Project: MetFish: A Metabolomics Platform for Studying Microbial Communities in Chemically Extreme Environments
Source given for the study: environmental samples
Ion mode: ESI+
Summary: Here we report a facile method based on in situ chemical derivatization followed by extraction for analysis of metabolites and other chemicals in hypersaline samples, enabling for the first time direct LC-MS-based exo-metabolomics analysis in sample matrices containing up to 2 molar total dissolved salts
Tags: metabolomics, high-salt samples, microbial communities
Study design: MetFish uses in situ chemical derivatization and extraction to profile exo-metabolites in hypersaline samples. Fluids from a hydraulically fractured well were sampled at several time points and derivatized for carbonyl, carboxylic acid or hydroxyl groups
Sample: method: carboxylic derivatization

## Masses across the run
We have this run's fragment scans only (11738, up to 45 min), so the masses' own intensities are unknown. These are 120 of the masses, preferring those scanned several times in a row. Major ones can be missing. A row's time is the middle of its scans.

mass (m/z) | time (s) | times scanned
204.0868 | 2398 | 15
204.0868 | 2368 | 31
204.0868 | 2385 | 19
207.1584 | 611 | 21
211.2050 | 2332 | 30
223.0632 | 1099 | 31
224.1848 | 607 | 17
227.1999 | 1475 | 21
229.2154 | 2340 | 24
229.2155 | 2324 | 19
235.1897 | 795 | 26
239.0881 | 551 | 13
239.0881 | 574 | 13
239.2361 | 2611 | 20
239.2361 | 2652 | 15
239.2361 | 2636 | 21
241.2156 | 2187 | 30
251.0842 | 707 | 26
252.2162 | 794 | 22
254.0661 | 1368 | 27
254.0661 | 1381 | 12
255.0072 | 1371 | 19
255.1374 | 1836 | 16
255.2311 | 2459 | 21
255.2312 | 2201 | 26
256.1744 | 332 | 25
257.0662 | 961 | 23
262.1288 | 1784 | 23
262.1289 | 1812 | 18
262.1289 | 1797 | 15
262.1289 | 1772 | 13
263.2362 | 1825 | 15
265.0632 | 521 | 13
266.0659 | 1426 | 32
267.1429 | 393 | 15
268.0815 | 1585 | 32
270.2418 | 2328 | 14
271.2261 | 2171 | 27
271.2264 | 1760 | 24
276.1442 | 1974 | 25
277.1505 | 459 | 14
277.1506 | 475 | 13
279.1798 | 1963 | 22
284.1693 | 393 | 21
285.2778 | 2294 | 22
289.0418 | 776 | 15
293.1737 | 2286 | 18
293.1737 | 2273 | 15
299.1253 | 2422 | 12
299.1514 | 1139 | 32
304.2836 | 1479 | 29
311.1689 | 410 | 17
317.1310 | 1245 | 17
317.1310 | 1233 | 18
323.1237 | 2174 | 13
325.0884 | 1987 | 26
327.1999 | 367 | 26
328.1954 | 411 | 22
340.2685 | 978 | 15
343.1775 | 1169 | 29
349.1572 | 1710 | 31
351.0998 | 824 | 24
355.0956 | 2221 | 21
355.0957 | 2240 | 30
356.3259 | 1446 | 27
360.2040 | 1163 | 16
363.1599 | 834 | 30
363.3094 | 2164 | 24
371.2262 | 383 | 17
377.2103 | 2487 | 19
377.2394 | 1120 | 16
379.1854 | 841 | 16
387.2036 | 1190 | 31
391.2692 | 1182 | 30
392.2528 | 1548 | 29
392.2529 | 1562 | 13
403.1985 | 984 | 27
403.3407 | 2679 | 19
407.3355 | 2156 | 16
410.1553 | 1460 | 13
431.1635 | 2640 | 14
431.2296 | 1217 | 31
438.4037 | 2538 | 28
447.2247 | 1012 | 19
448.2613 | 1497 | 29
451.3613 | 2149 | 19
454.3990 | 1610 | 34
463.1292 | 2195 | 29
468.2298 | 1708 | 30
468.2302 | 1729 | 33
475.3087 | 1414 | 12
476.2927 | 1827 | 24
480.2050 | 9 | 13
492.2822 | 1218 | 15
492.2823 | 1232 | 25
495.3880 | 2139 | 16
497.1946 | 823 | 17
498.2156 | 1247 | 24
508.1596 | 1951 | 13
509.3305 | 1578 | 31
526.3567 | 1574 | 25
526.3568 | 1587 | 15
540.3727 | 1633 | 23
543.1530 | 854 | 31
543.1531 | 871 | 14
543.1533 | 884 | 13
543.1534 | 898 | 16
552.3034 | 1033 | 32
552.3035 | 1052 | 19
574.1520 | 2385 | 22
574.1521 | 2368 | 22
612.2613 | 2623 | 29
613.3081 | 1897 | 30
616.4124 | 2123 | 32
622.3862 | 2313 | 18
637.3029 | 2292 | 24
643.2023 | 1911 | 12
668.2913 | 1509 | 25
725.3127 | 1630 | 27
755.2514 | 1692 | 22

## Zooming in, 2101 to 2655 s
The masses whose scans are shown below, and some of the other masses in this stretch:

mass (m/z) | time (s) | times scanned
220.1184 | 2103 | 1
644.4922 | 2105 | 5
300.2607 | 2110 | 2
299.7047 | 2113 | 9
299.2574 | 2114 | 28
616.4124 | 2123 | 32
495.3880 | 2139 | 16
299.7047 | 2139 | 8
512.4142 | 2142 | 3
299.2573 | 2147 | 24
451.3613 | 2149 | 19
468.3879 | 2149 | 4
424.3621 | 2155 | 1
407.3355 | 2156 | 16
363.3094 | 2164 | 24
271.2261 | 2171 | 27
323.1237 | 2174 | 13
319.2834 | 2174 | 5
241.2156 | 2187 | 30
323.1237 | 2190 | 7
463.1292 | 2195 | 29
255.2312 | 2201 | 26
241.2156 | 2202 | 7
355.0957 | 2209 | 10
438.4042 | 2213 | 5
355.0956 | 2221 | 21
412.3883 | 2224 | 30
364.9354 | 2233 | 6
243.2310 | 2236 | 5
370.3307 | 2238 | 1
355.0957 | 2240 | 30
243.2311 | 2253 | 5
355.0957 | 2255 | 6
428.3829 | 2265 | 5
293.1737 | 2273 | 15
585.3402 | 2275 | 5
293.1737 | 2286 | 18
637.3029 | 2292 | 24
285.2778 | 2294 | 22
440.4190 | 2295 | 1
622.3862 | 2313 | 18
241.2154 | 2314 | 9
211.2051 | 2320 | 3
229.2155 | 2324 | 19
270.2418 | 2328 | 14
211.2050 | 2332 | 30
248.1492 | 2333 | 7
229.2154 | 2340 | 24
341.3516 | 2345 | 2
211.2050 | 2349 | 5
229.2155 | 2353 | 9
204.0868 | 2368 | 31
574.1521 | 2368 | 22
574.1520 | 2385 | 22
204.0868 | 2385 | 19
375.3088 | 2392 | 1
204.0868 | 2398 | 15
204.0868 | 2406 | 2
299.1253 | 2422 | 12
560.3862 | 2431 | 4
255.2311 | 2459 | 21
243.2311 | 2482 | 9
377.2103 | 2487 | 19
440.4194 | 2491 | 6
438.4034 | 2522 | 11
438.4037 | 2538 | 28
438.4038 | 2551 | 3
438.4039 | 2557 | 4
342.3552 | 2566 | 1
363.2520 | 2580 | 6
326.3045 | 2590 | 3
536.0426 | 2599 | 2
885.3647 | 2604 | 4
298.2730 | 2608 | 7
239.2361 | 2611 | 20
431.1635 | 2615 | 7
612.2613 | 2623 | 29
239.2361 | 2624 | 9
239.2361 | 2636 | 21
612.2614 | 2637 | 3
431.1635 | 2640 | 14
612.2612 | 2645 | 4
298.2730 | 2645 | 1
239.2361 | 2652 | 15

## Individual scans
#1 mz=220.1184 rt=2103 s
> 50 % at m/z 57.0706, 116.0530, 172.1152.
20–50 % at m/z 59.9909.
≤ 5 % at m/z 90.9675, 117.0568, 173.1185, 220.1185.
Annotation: Ion C10H22NS2+, likely [M+H]+ of C10H21NS2; structure open.
Peaks:
57.0706 C4H9+
59.9909 CH2NS+
116.0530 C5H10NS+
172.1152 C9H18NS+ (loss of CH4S)
220.1185 precursor
Ranked candidates for C10H21NS2 [M+H]+:
methyl N,N-dibutylcarbamodithioate, CCCCN(CCCC)C(=S)SC (in silico) 0.18
methyl N,N-bis(2-methylpropyl)carbamodithioate, CSC(=S)N(CC(C)C)CC(C)C 0.13
other 0.69

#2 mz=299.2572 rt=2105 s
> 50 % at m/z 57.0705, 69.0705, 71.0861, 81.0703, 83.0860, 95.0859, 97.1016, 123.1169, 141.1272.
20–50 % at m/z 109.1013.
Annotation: Composition C18H35O3+; not identified further. Class: Fatty Acyls.
Peaks:
57.0705 C4H9+
69.0705 C5H9+
71.0861 C5H11+
81.0703 C6H9+
83.0860 C6H11+
95.0859 C7H11+
97.1016 C7H13+
109.1013 C8H13+
123.1169 C9H15+
141.1272 C9H17O+

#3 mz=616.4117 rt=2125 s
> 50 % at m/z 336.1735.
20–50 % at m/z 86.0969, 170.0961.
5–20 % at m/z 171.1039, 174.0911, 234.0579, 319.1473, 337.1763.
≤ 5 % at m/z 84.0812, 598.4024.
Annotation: Ion C35H58N3O4S+, likely [M+H]+ of C35H57N3O4S; structure open. Class: Naphthalenes.
Peaks:
84.0812 C5H10N+
86.0969 C5H12N+
170.0961 C12H12N+
174.0911 C11H12NO+
234.0579 C12H12NO2S+
319.1473 C17H23N2O2S+
336.1735 C22H24O3+•
Ranked candidates for C35H57N3O4S [M+H]+:
CCCCCCC(O)CC=CCCCCCCCC(=O)NCCCCCNS(=O)(=O)c1cccc2c(N(C)C)cccc12 (in silico) 0.20
other 0.80

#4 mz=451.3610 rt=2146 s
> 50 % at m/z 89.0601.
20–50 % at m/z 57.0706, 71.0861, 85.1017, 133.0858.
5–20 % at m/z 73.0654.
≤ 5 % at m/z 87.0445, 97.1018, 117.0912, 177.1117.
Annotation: Composition C24H51O7+; not identified further. Class: Organooxygen compounds.
Peaks:
57.0706 C4H9+
71.0861 C5H11+
73.0654 C4H9O+
85.1017 C6H13+

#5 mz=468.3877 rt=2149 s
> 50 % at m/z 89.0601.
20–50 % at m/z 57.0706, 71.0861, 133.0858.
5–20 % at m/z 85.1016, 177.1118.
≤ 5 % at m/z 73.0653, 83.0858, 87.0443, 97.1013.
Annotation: [M+NH4]+ of C24H50O7; a weak lead is Hexaethylene glycol monododecyl ether, CCCCCCCCCCCCOCCOCCOCCOCCOCCOCCO or something close to it. Class: Organooxygen compounds.
Peaks:
57.0706 C4H9+
71.0861 C5H11+
73.0653 C4H9O+
85.1016 C6H13+
Ranked candidates for C24H50O7 [M+NH4]+:
Hexaethylene glycol monododecyl ether, CCCCCCCCCCCCOCCOCCOCCOCCOCCOCCO 0.34
other 0.66

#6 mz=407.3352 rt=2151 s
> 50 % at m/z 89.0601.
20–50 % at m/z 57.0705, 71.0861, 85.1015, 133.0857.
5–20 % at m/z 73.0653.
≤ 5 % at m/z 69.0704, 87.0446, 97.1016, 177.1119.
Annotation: [M+H]+ of Laureth-5 (C22H46O6); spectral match. CCCCCCCCCCCCOCCOCCOCCOCCOCCO Branching and double-bond position are not determined by this spectrum. (Organic oxygen compounds / Organooxygen compounds).
Peaks:
57.0705 C4H9+
69.0704 C5H9+
71.0861 C5H11+
73.0653 C4H9O+
85.1015 C6H13+
87.0446 C4H7O2+
97.1016 C7H13+

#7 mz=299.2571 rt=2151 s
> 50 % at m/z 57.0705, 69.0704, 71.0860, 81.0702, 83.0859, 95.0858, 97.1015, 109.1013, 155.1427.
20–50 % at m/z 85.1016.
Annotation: Putatively 9,10-Dihydroxystearic acid (C18H36O4, [M+H-H2O]+): CCCCCCCCC(O)C(O)CCCCCCCC(=O)O Lipid shorthand: FA 18:0;O2. Chain isomers are possible. Belongs to Lipids and lipid-like molecules / Fatty Acyls.
Peaks:
57.0705 C4H9+
69.0704 C5H9+
71.0860 C5H11+
81.0702 C6H9+
83.0859 C6H11+
85.1016 C6H13+
95.0858 C7H11+
97.1015 C7H13+
109.1013 C8H13+
155.1427 C10H19O+

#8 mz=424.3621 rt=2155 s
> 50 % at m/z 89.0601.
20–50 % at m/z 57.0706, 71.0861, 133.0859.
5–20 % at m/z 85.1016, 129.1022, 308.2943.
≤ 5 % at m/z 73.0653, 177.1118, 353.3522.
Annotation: Comes out with scan 6, and the two masses fit one molecule, C22H46O6, as [M+H]+ there and [M+NH4]+ here. [M+NH4]+ of C22H46O6: Laureth-5, CCCCCCCCCCCCOCCOCCOCCOCCOCCO, or an isomer much like it. Class: Organooxygen compounds.
Peaks:
57.0706 C4H9+
71.0861 C5H11+
73.0653 C4H9O+
85.1016 C6H13+
Ranked candidates for C22H46O6 [M+NH4]+:
Laureth-5, CCCCCCCCCCCCOCCOCCOCCOCCOCCO 0.34
CCCCCC(C)CCCCCOCCOCCOCCOCCOCCO 0.07
CCCCCCCCC(C)CCOCCOCCOCCOCCOCCO 0.06
CCCCCCC(C)CCCCOCCOCCOCCOCCOCCO 0.03
other 0.50

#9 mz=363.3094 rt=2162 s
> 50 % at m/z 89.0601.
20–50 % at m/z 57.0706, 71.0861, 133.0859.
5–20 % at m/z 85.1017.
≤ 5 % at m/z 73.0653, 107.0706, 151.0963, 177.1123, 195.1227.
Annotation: [M+H]+, C20H42O5, CCCCCCCCCCCCOCCOCCOCCOCCO, 3,6,9,12-Tetraoxatetracosan-1-ol [level 2] Chain, branch and double-bond positions are not determined.
Peaks:
57.0706 C4H9+
71.0861 C5H11+
73.0653 C4H9O+
85.1017 C6H13+
107.0706 C4H11O3+
151.0963 C6H15O4+
195.1227 C8H19O5+

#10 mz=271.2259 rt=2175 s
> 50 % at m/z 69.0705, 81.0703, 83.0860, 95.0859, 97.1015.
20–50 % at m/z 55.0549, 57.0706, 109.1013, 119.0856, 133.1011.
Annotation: Level 3: related to FA 16:1, with +O (+15.9949 Da). 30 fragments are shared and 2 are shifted. Ion C16H31O3+, neutral C16H30O3. Likely change: an extra oxygen (hydroxylated or oxidized form). Treat the relationship as a lead only.
Peaks:
55.0549 C4H7+
57.0706 C4H9+
69.0705 C5H9+
81.0703 C6H9+
83.0860 C6H11+
95.0859 C7H11+
97.1015 C7H13+
109.1013 C8H13+

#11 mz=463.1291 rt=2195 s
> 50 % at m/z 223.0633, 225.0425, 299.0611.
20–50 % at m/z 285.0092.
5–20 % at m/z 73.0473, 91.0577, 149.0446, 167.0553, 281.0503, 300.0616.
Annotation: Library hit: CC1CN(c2ccc(OC(F)(F)F)cc2)CC(C)N1S(=O)(=O)c1cccc2c1CC(C(=O)O)C2; C23H25F3N2O5S; [M+H-2H2O]+.
Peaks:
91.0577 C4H11S+
281.0503 C16H11NO2S+•
299.0611 C16H13NO3S+•

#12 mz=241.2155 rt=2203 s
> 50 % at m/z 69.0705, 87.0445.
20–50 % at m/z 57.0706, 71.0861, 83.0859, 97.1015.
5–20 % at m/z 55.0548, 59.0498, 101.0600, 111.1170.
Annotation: Ion C15H29O2+, likely [M+H]+ of C15H28O2; structure open.
Peaks:
55.0548 C4H7+
57.0706 C4H9+
59.0498 C3H7O+
69.0705 C5H9+
71.0861 C5H11+
83.0859 C6H11+
87.0445 C4H7O2+
97.1015 C7H13+
101.0600 C5H9O2+
111.1170 C8H15+

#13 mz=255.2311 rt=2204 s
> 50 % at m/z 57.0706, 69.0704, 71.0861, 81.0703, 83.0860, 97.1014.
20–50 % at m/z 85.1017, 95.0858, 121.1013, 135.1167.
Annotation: Composition C16H31O2+; not identified further. Class: Fatty Acyls.
Peaks:
57.0706 C4H9+
69.0704 C5H9+
71.0861 C5H11+
81.0703 C6H9+
83.0860 C6H11+
85.1017 C6H13+
95.0858 C7H11+
97.1014 C7H13+
121.1013 C9H13+
135.1167 C10H15+

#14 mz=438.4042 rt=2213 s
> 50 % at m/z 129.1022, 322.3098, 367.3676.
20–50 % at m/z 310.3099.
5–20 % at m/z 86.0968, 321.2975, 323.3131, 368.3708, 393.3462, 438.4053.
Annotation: Small ions: 129.1022 C6H13N2O+, 86.0968 C5H12N+. Formula: undetermined. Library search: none.

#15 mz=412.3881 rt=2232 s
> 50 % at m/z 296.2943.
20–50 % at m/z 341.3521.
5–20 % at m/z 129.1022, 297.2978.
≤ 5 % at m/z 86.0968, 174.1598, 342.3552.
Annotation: Best ion formula, uncertain: C24H50N3O2+.

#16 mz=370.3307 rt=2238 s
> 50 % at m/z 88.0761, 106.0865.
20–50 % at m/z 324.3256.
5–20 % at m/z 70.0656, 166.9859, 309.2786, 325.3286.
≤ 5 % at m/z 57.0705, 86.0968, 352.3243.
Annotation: [M+H]+ of C22H43NO3. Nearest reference: FA 18:1 amide of diethanolamine; the fit is partial. Class: N-acyl amide.
Peaks:
70.0656 C4H8N+
88.0761 C4H10NO+
106.0865 C4H12NO2+
309.2786 C20H37O2+ (loss of C2H7NO)

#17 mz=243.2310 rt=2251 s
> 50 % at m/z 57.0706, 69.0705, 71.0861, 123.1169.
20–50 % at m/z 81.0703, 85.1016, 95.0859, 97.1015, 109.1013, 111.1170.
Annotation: Ion C15H31O2+, likely [M+H]+ of C15H30O2; structure open.
Peaks:
57.0706 C4H9+
69.0705 C5H9+
71.0861 C5H11+
81.0703 C6H9+
85.1016 C6H13+
95.0859 C7H11+
97.1015 C7H13+
109.1013 C8H13+
111.1170 C8H15+
123.1169 C9H15+

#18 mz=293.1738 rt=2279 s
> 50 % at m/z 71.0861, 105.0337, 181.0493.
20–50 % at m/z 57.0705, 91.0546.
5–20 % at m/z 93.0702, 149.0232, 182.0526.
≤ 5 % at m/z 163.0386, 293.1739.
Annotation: [M+H]+ of C17H24O4; a weak lead is 4-O-(2-ethylhexyl) 1-O-methyl benzene-1,4-dicarboxylate, CCCCC(CC)COC(=O)c1ccc(C(=O)OC)cc1 or something close to it. Class: Benzene and substituted derivatives.
Peaks:
57.0705 C4H9+
71.0861 C5H11+
91.0546 C7H7+
93.0702 C7H9+
105.0337 C7H5O+
149.0232 C8H5O3+
181.0493 C9H9O4+
293.1739 precursor
Ranked candidates for C17H24O4 [M+H]+:
4-O-(2-ethylhexyl) 1-O-methyl benzene-1,4-dicarboxylate, CCCCC(CC)COC(=O)c1ccc(C(=O)OC)cc1 0.27
1-O-methyl 4-O-octyl benzene-1,4-dicarboxylate, CCCCCCCCOC(=O)c1ccc(C(=O)OC)cc1 0.18
other 0.55

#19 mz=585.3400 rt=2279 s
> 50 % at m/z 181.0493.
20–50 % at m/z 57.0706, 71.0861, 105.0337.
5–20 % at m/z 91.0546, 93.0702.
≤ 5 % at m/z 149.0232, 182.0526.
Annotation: Appears at about the same time as scan 18, and together they fit one molecule, C17H24O4, as [M+H]+ there and [2M+H]+ here. The ion is then C34H49O8+.
Peaks:
57.0706 C4H9+
71.0861 C5H11+
91.0546 C7H7+
93.0702 C7H9+
105.0337 C7H5O+
181.0493 C9H9O4+

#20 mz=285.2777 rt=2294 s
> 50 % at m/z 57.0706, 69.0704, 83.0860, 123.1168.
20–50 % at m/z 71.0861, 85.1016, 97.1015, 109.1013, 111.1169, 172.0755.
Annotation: Ion C18H37O2+, likely [M+H]+ of C18H36O2; structure open.
Peaks:
57.0706 C4H9+
69.0704 C5H9+
71.0861 C5H11+
83.0860 C6H11+
85.1016 C6H13+
97.1015 C7H13+
109.1013 C8H13+
111.1169 C8H15+
123.1168 C9H15+

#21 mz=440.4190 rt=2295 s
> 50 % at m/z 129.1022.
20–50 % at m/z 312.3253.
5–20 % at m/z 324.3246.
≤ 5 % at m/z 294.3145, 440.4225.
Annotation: Small ions: 129.1022 C6H13N2O+. Ranked ion formulas (unconfirmed): C26H54N3O2+ 0.29. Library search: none.

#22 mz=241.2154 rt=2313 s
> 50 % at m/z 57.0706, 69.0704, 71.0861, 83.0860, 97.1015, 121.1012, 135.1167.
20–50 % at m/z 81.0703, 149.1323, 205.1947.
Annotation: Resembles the [M+H-H2O]+ spectrum of 16-hydroxypalmitic acid (O=C(O)CCCCCCCCCCCCCCCO, m/z 255.2319); the precursor differs by -CH2. (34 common, 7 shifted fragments) Ion formula C15H29O2+.
Peaks:
57.0706 C4H9+
69.0704 C5H9+
71.0861 C5H11+
81.0703 C6H9+
83.0860 C6H11+
97.1015 C7H13+
121.1012 C9H13+
205.1947 C15H25+ (loss of 2 H2O)

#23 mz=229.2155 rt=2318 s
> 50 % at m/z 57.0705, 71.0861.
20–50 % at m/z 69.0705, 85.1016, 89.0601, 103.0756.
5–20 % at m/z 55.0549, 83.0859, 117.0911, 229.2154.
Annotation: Level 3: C14H28O2 | [M+H]+ | Myristic acid or isomer | C(CCCCCC)CCCCCCC(=O)O The spectrum does not separate it from FA 14:0. Belongs to Lipids and lipid-like molecules > Fatty Acyls.
Peaks:
55.0549 C4H7+
57.0705 C4H9+
69.0705 C5H9+
71.0861 C5H11+
83.0859 C6H11+
85.1016 C6H13+
103.0756 C5H11O2+
229.2154 precursor

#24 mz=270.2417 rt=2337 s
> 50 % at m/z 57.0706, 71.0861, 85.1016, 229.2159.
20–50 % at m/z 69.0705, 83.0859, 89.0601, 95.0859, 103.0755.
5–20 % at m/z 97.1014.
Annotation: Composition C16H32NO2+; not identified further.
Peaks:
57.0706 C4H9+
69.0705 C5H9+
71.0861 C5H11+
83.0859 C6H11+
85.1016 C6H13+
95.0859 C7H11+
97.1014 C7H13+
103.0755 C5H11O2+
229.2159 C14H29O2+ (loss of C2H3N)

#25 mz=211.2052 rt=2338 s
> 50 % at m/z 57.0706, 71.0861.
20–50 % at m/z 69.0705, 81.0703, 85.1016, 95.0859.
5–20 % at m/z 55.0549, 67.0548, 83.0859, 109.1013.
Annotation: Composition C14H27O+; not identified further. Class: Fatty Acyls.
Peaks:
55.0549 C4H7+
57.0706 C4H9+
67.0548 C5H7+
69.0705 C5H9+
71.0861 C5H11+
81.0703 C6H9+
83.0859 C6H11+
85.1016 C6H13+
95.0859 C7H11+
109.1013 C8H13+

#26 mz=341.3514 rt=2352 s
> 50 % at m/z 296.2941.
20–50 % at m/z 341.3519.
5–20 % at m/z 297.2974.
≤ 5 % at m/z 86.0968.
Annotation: Composition C21H45N2O+; not identified further.

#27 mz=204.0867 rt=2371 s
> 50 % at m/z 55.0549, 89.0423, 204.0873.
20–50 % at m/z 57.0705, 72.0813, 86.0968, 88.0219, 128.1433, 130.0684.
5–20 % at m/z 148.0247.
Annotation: Composition C9H18NS2+; not identified further.
Peaks:
55.0549 C4H7+
57.0705 C4H9+
72.0813 C4H10N+
86.0968 C5H12N+
88.0219 C3H6NS+
89.0423 C4H9S+
128.1433 C8H18N+ (loss of CS2)
130.0684 C6H12NS+ (loss of C3H6S)
148.0247 C5H10NS2+ (loss of C4H8)
204.0873 precursor

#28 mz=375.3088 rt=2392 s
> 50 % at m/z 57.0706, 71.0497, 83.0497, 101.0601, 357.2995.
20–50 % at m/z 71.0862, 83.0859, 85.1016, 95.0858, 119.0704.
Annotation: Ion C21H43O5+, likely [M+H]+ of C21H42O5; structure open. Class: Fatty Acyls.
Peaks:
57.0706 C4H9+
71.0497 C4H7O+
71.0862 C5H11+
83.0497 C5H7O+
83.0859 C6H11+
85.1016 C6H13+
95.0858 C7H11+
101.0601 C5H9O2+
119.0704 C5H11O3+
357.2995 C21H41O4+ (loss of H2O)
Ranked candidates for C21H42O5 [M+H]+:
[3-hydroxy-2,2-bis(hydroxymethyl)propyl] hexadecanoate, CCCCCCCCCCCCCCCC(=O)OCC(CO)(CO)CO 0.35
other 0.65

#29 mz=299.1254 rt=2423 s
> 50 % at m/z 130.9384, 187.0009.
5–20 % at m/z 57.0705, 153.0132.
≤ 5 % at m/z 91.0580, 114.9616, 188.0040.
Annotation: Ion C12H28O2PS2+, likely [M+H]+ of C12H27O2PS2; structure open.
Peaks:
130.9384 H4O2PS2+
153.0132 C4H10O2PS+
187.0009 C4H12O2PS2+
Ranked candidates for C12H27O2PS2 [M+H]+:
1-bis(butylsulfanyl)phosphoryloxybutane, CCCCOP(=O)(SCCCC)SCCCC 0.08
CC(C)COP(=O)(SCC(C)C)SCC(C)C 0.08
2-bis(butan-2-ylsulfanyl)phosphoryloxybutane, CCC(C)OP(=O)(SC(C)CC)SC(C)CC 0.03
other 0.81

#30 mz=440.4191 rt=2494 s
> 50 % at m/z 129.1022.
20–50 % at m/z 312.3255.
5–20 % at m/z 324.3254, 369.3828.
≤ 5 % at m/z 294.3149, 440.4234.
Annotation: Small ions: 129.1022 C6H13N2O+. Ranked ion formulas (unconfirmed): C26H54N3O2+ 0.24. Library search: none.

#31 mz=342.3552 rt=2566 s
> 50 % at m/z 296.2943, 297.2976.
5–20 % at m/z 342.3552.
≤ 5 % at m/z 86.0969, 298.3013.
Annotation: Composition C21H45N2O+; not identified further. What was isolated is the M+1 isotope of that ion.

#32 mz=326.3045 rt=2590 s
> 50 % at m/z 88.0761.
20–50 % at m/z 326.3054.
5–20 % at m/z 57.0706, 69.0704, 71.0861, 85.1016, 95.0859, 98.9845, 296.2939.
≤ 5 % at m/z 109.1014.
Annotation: Composition C20H40NO2+; not identified further.
Peaks:
57.0706 C4H9+
69.0704 C5H9+
71.0861 C5H11+
85.1016 C6H13+
88.0761 C4H10NO+
95.0859 C7H11+
109.1014 C8H13+
326.3054 precursor

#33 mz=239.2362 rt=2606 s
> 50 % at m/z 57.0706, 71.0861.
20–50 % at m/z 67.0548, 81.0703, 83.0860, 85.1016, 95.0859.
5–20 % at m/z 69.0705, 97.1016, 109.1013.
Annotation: Composition C16H31O+; not identified further. Class: Fatty Acyls.
Peaks:
57.0706 C4H9+
67.0548 C5H7+
69.0705 C5H9+
71.0861 C5H11+
81.0703 C6H9+
83.0860 C6H11+
85.1016 C6H13+
95.0859 C7H11+
97.1016 C7H13+
109.1013 C8H13+

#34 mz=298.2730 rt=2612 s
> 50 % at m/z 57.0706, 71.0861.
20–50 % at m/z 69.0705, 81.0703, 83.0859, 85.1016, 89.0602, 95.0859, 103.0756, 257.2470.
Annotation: Composition C18H36NO2+; not identified further.
Peaks:
57.0706 C4H9+
69.0705 C5H9+
71.0861 C5H11+
81.0703 C6H9+
83.0859 C6H11+
85.1016 C6H13+
95.0859 C7H11+
103.0756 C5H11O2+

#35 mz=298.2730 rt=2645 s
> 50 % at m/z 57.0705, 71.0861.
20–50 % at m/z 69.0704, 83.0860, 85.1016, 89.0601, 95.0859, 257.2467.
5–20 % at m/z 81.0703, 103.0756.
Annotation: Composition C18H36NO2+; not identified further.
Peaks:
57.0705 C4H9+
69.0704 C5H9+
71.0861 C5H11+
81.0703 C6H9+
83.0860 C6H11+
85.1016 C6H13+
95.0859 C7H11+
103.0756 C5H11O2+

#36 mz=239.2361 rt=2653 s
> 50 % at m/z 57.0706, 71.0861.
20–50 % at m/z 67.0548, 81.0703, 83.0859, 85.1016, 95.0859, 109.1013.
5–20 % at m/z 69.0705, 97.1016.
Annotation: Composition C16H31O+; not identified further. Class: Fatty Acyls.
Peaks:
57.0706 C4H9+
67.0548 C5H7+
69.0705 C5H9+
71.0861 C5H11+
81.0703 C6H9+
83.0859 C6H11+
85.1016 C6H13+
95.0859 C7H11+
97.1016 C7H13+
109.1013 C8H13+

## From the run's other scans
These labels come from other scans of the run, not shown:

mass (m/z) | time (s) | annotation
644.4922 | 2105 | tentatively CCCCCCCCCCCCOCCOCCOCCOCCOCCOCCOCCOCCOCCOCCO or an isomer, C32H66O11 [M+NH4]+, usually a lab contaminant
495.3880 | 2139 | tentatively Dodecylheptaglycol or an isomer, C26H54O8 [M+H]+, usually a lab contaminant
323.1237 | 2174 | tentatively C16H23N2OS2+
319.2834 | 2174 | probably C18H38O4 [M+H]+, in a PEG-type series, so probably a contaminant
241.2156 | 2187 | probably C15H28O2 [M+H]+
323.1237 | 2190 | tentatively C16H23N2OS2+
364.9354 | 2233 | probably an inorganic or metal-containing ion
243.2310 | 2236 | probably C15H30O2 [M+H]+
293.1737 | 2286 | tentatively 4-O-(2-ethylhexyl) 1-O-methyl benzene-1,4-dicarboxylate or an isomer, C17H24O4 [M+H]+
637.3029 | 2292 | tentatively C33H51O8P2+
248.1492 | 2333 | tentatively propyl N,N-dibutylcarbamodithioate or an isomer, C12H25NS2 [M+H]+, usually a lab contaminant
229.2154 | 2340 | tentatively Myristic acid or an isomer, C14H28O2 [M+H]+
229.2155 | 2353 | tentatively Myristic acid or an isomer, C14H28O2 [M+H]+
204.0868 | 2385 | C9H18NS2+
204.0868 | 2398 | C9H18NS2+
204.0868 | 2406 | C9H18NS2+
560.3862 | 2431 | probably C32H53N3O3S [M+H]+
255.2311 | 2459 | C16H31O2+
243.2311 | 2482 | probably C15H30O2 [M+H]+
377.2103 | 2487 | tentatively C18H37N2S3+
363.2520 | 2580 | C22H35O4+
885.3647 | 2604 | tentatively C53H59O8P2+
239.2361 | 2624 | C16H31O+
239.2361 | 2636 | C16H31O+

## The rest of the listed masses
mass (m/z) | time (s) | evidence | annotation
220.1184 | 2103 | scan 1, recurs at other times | probably C10H21NS2 [M+H]+ (perhaps background, or a peak's tail)
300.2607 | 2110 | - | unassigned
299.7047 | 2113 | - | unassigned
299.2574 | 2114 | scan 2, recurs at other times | C18H35O3+ (perhaps background, or a peak's tail)
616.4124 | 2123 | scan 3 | probably C35H57N3O4S [M+H]+
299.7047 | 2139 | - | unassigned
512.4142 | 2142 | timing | probably [M+NH4]+ of the molecule that gives 495.3880 (tentatively Dodecylheptaglycol or an isomer), usually a lab contaminant
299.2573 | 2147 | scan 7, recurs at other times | putatively 9,10-Dihydroxystearic acid or an isomer, C18H36O4 [M+H-H2O]+ (perhaps background, or a peak's tail)
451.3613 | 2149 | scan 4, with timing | probably [M+H]+ of the molecule that gives 468.3879 (tentatively Hexaethylene glycol monododecyl ether or an isomer), usually a lab contaminant
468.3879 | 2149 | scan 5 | tentatively Hexaethylene glycol monododecyl ether or an isomer, C24H50O7 [M+NH4]+, usually a lab contaminant
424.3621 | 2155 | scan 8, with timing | probably [M+NH4]+ of the molecule that gives 407.3355 (putatively Laureth-5 or an isomer), usually a lab contaminant
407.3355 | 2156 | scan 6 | putatively Laureth-5 or an isomer, C22H46O6 [M+H]+, usually a lab contaminant
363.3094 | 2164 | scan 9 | putatively 3,6,9,12-Tetraoxatetracosan-1-ol or an isomer, C20H42O5 [M+H]+, usually a lab contaminant
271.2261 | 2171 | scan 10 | C16H31O3+
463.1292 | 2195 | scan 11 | putatively CC1CN(c2ccc(OC(F)(F)F)cc2)CC(C)N1S(=O)(=O)c1cccc2c1CC(C(=O)O)C2, C23H25F3N2O5S [M+H-2H2O]+
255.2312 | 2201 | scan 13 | C16H31O2+
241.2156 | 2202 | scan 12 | probably C15H28O2 [M+H]+
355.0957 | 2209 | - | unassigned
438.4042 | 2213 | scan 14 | unassigned
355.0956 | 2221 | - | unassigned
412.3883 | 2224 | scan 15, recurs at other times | tentatively C24H50N3O2+ (perhaps background, or a peak's tail)
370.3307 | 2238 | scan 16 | tentatively FA 18:1 amide of diethanolamine or an isomer, C22H43NO3 [M+H]+, usually a lab contaminant
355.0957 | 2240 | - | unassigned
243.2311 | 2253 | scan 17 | probably C15H30O2 [M+H]+
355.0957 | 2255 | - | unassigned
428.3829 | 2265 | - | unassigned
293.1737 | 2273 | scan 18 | tentatively 4-O-(2-ethylhexyl) 1-O-methyl benzene-1,4-dicarboxylate or an isomer, C17H24O4 [M+H]+
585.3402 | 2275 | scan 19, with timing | probably [2M+H]+ of the molecule that gives 293.1737 (C17H24O4)
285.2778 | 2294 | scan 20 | probably C18H36O2 [M+H]+
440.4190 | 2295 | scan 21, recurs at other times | unassigned (perhaps background, or a peak's tail)
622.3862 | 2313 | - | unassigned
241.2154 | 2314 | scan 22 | C15H29O2+
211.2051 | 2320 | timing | probably [M+H-H2O]+ of the molecule that gives 229.2155 (tentatively Myristic acid or an isomer)
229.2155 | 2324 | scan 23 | tentatively Myristic acid or an isomer, C14H28O2 [M+H]+
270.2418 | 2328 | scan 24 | C16H32NO2+
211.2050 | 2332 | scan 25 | C14H27O+
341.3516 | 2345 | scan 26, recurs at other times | probably C21H45N2O+ (perhaps background, or a peak's tail)
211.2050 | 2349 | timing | probably [M+H-H2O]+ of the molecule that gives 229.2155 (tentatively Myristic acid or an isomer)
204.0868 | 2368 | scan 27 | C9H18NS2+
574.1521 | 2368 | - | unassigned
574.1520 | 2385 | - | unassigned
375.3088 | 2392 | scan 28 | probably C21H42O5 [M+H]+
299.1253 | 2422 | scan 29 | probably C12H27O2PS2 [M+H]+
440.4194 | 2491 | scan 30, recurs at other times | unassigned (perhaps background, or a peak's tail)
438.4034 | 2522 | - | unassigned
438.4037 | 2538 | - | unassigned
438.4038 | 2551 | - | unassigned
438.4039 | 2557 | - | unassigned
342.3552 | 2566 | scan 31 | perhaps an isotope peak of C21H45N2O+
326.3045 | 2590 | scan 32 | C20H40NO2+
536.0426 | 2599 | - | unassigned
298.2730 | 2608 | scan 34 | C18H36NO2+
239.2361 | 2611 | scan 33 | C16H31O+
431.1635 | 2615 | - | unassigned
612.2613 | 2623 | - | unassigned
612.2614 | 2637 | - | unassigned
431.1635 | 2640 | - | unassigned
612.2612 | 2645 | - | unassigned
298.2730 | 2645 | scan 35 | C18H36NO2+
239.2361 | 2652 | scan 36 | C16H31O+

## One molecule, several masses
- At 2139 s, 2 masses probably come from one molecule, tentatively Dodecylheptaglycol or an isomer (C26H54O8), usually a lab contaminant: 495.3880 [M+H]+ and 512.4142 [M+NH4]+.
- At 2149 s, 2 masses probably come from one molecule, tentatively Hexaethylene glycol monododecyl ether or an isomer (C24H50O7), usually a lab contaminant: 468.3879 [M+NH4]+ and 451.3613 [M+H]+.
- At 2156 s, 2 masses probably come from one molecule, putatively Laureth-5 or an isomer (C22H46O6), usually a lab contaminant: 407.3355 [M+H]+ and 424.3621 [M+NH4]+.
- At 2273 s, 2 masses probably come from one molecule, tentatively 4-O-(2-ethylhexyl) 1-O-methyl benzene-1,4-dicarboxylate or an isomer (C17H24O4): 293.1737 [M+H]+ and 585.3402 [2M+H]+.
- At 2324 s, 2 masses probably come from one molecule, tentatively Myristic acid or an isomer (C14H28O2): 229.2155 [M+H]+ and 211.2051 [M+H-H2O]+.
- At 2353 s, 2 masses probably come from one molecule, tentatively Myristic acid or an isomer (C14H28O2): 229.2155 [M+H]+ and 211.2050 [M+H-H2O]+.